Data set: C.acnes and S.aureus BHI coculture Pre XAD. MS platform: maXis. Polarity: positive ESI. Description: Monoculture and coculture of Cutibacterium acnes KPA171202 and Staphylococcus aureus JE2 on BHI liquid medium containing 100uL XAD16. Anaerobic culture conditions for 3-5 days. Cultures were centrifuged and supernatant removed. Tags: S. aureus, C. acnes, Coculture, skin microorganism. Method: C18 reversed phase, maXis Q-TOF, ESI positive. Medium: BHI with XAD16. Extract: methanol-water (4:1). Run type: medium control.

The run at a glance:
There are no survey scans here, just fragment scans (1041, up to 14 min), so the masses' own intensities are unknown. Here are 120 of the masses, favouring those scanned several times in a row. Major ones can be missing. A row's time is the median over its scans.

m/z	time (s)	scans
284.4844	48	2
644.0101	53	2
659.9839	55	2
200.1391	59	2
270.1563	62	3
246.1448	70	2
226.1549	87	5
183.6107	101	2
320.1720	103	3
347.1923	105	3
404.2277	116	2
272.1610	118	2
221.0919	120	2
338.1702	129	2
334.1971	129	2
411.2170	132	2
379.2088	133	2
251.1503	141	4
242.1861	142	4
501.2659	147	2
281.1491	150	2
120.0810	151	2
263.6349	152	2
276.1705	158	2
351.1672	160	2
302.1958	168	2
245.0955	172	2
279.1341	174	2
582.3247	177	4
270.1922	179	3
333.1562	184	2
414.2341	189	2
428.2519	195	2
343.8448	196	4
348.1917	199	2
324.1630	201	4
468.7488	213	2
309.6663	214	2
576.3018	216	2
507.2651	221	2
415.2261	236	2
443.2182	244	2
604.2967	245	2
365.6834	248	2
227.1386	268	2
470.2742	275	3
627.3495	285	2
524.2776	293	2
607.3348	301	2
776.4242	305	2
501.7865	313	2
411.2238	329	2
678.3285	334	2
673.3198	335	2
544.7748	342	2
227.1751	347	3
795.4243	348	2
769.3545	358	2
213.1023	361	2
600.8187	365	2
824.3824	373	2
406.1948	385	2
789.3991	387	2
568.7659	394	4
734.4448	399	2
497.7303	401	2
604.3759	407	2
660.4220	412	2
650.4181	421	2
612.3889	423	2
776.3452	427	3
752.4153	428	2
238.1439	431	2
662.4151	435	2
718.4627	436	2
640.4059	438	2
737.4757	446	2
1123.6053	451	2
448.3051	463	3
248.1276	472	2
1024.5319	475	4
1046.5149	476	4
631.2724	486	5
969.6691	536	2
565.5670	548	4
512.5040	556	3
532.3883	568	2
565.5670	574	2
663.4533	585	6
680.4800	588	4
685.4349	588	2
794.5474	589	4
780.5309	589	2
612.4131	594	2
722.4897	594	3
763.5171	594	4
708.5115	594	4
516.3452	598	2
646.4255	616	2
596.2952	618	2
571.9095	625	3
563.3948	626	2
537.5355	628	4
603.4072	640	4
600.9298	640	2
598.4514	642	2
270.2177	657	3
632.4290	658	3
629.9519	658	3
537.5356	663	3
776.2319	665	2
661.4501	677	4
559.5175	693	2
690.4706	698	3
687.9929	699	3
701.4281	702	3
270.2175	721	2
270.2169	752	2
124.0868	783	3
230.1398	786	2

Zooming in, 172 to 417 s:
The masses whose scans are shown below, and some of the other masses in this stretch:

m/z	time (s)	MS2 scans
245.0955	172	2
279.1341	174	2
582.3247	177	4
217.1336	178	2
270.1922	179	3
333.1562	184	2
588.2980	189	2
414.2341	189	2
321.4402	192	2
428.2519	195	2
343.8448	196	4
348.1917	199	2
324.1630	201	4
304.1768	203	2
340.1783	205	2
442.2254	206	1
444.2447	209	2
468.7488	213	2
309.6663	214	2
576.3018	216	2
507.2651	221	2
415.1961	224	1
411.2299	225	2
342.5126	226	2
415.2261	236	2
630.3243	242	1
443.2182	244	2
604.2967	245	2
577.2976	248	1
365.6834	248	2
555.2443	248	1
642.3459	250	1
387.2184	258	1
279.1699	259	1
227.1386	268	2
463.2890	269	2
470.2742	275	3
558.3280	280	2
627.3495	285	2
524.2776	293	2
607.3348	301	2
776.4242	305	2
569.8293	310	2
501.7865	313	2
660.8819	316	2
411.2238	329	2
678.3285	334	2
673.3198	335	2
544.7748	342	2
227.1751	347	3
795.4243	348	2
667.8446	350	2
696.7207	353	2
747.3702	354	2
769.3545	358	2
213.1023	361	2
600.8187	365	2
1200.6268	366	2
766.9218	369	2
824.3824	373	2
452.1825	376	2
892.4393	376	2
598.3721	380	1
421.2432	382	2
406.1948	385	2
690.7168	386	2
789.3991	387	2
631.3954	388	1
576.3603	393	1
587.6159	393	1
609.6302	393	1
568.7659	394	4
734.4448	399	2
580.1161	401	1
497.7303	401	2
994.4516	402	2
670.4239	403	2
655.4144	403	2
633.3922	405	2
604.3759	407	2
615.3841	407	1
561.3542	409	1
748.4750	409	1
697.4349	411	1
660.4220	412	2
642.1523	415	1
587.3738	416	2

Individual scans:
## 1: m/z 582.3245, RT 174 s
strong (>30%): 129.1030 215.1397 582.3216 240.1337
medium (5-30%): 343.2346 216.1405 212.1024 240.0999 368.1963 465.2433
Likely formula C26H43N7O8 ([M+H]+, ion C26H44N7O8+).

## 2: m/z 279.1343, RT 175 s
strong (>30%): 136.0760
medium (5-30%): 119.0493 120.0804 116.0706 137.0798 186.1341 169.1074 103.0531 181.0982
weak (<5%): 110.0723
[M+H]+ of C14H18N2O4; a weak lead is tyrosyl-proline, NC(Cc1ccc(O)cc1)C(=O)N1CCCC1C(=O)O or something close to it. Confidence 0.51.
Peak assignments: 103.0531: C8H7+; 116.0706: C5H10NO2+; 119.0493: C8H7O+; 120.0804: C8H10N+; 136.0760: C8H10NO+

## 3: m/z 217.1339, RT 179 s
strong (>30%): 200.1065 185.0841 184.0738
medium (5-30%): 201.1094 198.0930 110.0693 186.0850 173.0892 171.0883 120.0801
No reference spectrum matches. Formula: undetermined. Precursor loses NH3 to 200.1065. Fragments with one fitting formula: 120.0801 C8H10N+.

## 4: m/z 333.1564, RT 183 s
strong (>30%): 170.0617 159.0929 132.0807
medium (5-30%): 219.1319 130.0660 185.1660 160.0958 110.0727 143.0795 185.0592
Composition C16H21N4O4+; not identified further. A better scan would help confirm this.

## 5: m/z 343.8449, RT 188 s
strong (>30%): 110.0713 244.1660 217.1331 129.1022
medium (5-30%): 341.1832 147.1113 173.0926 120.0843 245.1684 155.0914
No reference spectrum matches. Formula: undetermined. Fragments with one fitting formula: 129.1022 C6H13N2O+.

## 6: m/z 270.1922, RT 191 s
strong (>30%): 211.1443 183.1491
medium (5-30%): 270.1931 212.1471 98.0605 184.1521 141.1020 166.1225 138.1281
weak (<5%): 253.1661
[M+H]+ of C12H23N5O2; a weak lead is cyclo(L-Leu-Arg), CC(C)CC1NC(=O)C(CCCNC(=N)N)NC1=O or something close to it. Confidence 0.51.
Peak assignments: 98.0605: C5H8NO+; 138.1281: C9H16N+; 141.1020: C7H13N2O+; 166.1225: C10H16NO+; 183.1491: C10H19N2O+ (C2H5N3O lost); 211.1443: C11H19N2O2+ (CH5N3 lost); 253.1661: C12H21N4O2+ (NH3 lost); 270.1931: precursor
Possible structures for C12H23N5O2 [M+H]+ (probability): cyclo(L-Leu-Arg), CC(C)CC1NC(=O)C(CCCNC(=N)N)NC1=O, p=0.36; CCC(C)C1NC(=O)C(CCCNC(=N)N)NC1=O (in silico), p=0.08; something else, p=0.56

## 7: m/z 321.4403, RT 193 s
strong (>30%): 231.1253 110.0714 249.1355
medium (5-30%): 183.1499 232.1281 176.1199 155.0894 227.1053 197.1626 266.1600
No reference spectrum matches. Formula: undetermined.

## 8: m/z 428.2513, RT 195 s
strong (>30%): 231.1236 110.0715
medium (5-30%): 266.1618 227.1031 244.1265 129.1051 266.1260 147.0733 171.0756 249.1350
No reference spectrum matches. Formula: undetermined. Fragments with one fitting formula: 171.0756 C7H11N2O3+.

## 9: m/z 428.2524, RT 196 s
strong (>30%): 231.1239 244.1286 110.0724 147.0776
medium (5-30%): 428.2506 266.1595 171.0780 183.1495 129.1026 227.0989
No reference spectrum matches. Formula: undetermined. Fragments with one fitting formula: 129.1026 C6H13N2O+.

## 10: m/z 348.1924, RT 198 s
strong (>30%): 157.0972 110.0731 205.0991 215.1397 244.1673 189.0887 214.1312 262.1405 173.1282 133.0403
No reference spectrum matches. Formula: undetermined. Fragments with one fitting formula: 173.1282 C8H17N2O2+, 157.0972 C7H13N2O2+.

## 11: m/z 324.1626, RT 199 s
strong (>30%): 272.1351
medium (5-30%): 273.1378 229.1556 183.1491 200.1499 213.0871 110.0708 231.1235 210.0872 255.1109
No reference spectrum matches. Formula: undetermined. Fragments with one fitting formula: 110.0708 C5H8N3+.

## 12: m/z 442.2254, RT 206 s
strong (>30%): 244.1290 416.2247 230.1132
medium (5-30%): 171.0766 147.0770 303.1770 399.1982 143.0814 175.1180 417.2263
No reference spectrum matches. Formula: undetermined. Fragments with one fitting formula: 143.0814 C6H11N2O2+.

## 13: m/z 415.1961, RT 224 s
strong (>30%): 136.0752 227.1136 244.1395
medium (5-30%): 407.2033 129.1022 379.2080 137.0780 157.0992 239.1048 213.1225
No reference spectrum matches. Formula: undetermined. Fragments with one fitting formula: 136.0752 C8H10NO+, 129.1022 C6H13N2O+.

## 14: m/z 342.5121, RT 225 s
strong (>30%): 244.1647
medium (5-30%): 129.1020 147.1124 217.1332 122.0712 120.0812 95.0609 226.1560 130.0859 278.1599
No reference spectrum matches. Formula: undetermined. Fragments with one fitting formula: 130.0859 C6H12NO2+, 129.1020 C6H13N2O+.

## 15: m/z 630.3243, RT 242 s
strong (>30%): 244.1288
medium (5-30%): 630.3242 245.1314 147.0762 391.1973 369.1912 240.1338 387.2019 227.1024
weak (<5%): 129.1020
Likely formula C30H43N7O8 ([M+H]+, ion C30H44N7O8+). Confidence 0.95. Class: Polypeptides.
Peak assignments: 129.1020: C6H13N2O+; 147.0762: C5H11N2O3+; 240.1338: C11H18N3O3+; 391.1973: C19H27N4O5+; 630.3242: precursor
Possible structures for C30H43N7O8 [M+H]+ (probability): NCCCCC(NC(=O)C1CCC(=O)N1)C(=O)NC(Cc1ccccc1)C(=O)N1CCCC1C(=O)NC(CCC(N)=O)C(=O)O (in silico), p=0.23; something else, p=0.77

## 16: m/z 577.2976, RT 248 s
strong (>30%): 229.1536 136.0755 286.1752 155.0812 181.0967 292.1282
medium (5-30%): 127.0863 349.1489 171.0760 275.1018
Likely formula C27H40N6O8 ([M+H]+, ion C27H41N6O8+). Confidence 0.99.
Peak assignments: 127.0863: C6H11N2O+; 136.0755: C8H10NO+; 155.0812: C7H11N2O2+; 171.0760: C7H11N2O3+; 181.0967: C9H13N2O2+; 229.1536: C11H21N2O3+; 275.1018: C14H15N2O4+; 286.1752: C13H24N3O4+; 292.1282: C14H18N3O4+; 349.1489: C16H21N4O5+

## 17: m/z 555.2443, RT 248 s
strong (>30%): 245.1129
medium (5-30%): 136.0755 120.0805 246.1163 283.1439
Composition C28H35N4O8+; not identified further. Confidence 1.00.
Peak assignments: 120.0805: C8H10N+; 136.0755: C8H10NO+; 245.1129: C10H17N2O5+; 283.1439: C17H19N2O2+

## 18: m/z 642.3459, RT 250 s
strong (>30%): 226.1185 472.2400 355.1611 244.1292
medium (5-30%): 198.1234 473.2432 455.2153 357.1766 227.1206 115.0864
Likely formula C28H47N7O10 ([M+H]+, ion C28H48N7O10+). Confidence 0.96.
Peak assignments: 115.0864: C5H11N2O+; 198.1234: C9H16N3O2+; 226.1185: C10H16N3O3+; 355.1611: C15H23N4O6+; 357.1766: C15H25N4O6+; 455.2153: C25H31N2O6+; 472.2400: C20H34N5O8+

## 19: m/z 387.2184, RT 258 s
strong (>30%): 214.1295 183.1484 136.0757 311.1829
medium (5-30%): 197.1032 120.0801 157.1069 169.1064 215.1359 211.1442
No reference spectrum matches. Formula: undetermined. Fragments with one fitting formula: 136.0757 C8H10NO+, 120.0801 C8H10N+.

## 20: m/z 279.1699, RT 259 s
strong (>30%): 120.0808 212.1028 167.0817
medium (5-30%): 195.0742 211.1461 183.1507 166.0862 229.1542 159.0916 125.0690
Likely formula C15H22N2O3 ([M+H]+, ion C15H23N2O3+). Confidence 0.80.
Peak assignments: 120.0808: C8H10N+; 159.0916: C10H11N2+; 166.0862: C9H12NO2+; 167.0817: C8H11N2O2+; 229.1542: C11H21N2O3+ (C4H2 lost)

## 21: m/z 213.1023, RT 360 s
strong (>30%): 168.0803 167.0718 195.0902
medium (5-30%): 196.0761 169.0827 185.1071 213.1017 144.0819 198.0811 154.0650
Tentative composition C13H13N2O+. The call may need more than this one scan. Confidence 0.71.
Peak assignments: 154.0650: C11H8N+ (C2H5NO lost); 167.0718: C12H9N+•; 168.0803: C12H10N+ (CH3NO lost); 185.1071: C12H13N2+ (CO lost); 196.0761: C13H10NO+ (NH3 lost); 213.1017: precursor

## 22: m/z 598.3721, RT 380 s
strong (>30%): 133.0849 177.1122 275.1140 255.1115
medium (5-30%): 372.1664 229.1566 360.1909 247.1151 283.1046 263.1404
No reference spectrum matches. Formula: undetermined.

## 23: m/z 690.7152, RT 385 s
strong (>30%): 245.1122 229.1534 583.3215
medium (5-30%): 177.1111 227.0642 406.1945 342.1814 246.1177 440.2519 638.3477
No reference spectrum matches. Formula: undetermined.

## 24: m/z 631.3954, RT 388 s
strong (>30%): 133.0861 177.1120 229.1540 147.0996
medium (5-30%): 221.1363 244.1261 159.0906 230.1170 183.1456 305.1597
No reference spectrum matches. Formula: undetermined. Fragments with one fitting formula: 159.0906 C10H11N2+, 133.0861 C6H13O3+.

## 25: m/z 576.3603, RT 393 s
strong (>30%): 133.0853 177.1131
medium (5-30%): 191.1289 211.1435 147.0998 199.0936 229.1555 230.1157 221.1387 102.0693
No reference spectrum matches. Formula: undetermined.

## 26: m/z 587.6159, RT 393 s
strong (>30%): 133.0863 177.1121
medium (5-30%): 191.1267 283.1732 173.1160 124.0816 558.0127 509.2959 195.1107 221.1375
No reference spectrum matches. Formula: undetermined. Fragments with one fitting formula: 133.0863 C6H13O3+.

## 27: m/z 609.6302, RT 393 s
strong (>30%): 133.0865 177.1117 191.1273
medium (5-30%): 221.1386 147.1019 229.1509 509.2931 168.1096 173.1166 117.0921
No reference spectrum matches. Formula: undetermined. Fragments with one fitting formula: 147.1019 C7H15O3+.

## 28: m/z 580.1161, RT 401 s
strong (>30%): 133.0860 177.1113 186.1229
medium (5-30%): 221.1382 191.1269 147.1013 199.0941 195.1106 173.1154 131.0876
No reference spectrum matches. Formula: undetermined. Fragments with one fitting formula: 147.1013 C7H15O3+, 133.0860 C6H13O3+.

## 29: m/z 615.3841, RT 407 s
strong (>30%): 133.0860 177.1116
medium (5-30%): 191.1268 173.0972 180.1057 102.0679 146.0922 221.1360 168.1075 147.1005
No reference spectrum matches. Formula: undetermined. Fragments with one fitting formula: 146.0922 C5H12N3O2+, 133.0860 C6H13O3+.

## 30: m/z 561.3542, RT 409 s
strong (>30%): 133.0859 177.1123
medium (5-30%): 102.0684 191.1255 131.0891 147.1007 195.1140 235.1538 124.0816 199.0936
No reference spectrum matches. Formula: undetermined. Fragments with one fitting formula: 133.0859 C6H13O3+.

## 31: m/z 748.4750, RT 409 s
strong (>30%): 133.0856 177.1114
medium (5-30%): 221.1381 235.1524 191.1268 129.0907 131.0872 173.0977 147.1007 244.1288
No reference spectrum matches. Formula: undetermined. Fragments with one fitting formula: 133.0856 C6H13O3+, 129.0907 C7H13O2+.

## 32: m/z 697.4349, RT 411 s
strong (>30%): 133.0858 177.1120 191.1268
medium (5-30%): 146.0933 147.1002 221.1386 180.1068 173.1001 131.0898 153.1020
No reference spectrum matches. Formula: undetermined. Fragments with one fitting formula: 153.1020 C8H13N2O+, 133.0858 C6H13O3+.

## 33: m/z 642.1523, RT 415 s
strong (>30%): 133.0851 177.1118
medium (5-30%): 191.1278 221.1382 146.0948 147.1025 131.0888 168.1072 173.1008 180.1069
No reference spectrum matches. Formula: undetermined.

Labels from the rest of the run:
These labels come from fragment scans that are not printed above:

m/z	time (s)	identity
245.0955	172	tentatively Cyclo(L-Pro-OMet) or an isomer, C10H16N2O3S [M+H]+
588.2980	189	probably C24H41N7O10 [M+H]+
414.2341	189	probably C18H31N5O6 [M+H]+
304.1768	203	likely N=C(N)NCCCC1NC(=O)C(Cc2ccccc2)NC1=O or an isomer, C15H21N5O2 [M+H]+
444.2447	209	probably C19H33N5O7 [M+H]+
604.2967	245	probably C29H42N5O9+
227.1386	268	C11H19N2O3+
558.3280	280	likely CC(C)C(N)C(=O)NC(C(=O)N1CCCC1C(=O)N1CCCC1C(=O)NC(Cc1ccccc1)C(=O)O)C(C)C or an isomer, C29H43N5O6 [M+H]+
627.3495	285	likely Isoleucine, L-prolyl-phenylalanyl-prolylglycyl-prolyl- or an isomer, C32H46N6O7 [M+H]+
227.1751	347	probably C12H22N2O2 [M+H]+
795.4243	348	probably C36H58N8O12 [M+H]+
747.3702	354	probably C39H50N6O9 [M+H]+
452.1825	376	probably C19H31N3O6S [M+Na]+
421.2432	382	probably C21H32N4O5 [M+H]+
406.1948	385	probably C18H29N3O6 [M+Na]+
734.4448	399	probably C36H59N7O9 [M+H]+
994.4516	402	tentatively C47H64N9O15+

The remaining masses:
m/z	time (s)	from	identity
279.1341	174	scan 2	tentatively tyrosyl-proline or an isomer, C14H18N2O4 [M+H]+
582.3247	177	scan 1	probably C26H43N7O8 [M+H]+
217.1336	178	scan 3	unknown
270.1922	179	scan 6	tentatively cyclo(L-Leu-Arg) or an isomer, C12H23N5O2 [M+H]+
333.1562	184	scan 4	probably C16H21N4O4+
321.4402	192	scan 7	unknown
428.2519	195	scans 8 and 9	unknown
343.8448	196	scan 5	unknown
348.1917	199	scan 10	unknown
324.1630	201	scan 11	unknown
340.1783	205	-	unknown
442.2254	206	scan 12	unknown
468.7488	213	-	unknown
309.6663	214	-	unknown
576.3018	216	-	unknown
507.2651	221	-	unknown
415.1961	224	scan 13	unknown
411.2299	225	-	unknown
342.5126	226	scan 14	unknown
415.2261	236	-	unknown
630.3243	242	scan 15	probably C30H43N7O8 [M+H]+
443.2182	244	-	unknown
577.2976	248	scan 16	probably C27H40N6O8 [M+H]+
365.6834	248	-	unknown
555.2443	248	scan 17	C28H35N4O8+
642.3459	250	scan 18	probably C28H47N7O10 [M+H]+
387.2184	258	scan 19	unknown
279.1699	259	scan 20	probably C15H22N2O3 [M+H]+
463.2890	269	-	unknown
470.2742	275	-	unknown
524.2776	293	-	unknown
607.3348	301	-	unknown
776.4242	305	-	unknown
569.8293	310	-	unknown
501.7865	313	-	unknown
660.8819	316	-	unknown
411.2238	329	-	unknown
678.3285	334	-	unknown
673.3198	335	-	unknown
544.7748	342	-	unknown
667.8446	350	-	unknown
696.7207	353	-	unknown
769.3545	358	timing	probably [M+Na]+ of the molecule that gives 747.3702 (C39H50N6O9)
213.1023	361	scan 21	tentatively C13H13N2O+
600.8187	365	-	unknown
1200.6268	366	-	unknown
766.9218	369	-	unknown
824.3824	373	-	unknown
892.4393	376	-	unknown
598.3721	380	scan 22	unknown
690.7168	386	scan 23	unknown
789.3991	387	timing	probably [2M+Na]+ of the molecule that gives 406.1948 (C18H29N3O6)
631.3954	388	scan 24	unknown
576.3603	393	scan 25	unknown
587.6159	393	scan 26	unknown
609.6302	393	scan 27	unknown
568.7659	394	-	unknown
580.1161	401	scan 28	unknown
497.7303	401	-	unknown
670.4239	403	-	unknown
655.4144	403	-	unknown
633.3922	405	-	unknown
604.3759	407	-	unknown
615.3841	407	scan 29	unknown
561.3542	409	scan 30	unknown
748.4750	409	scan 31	unknown
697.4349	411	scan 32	unknown
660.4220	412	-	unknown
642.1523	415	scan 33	unknown
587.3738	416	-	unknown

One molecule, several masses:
- At 354 s, 2 masses probably come from one molecule, C39H50N6O9: 747.3702 [M+H]+ and 769.3545 [M+Na]+.
- At 385 s, 2 masses probably come from one molecule, C18H29N3O6: 406.1948 [M+Na]+ and 789.3991 [2M+Na]+.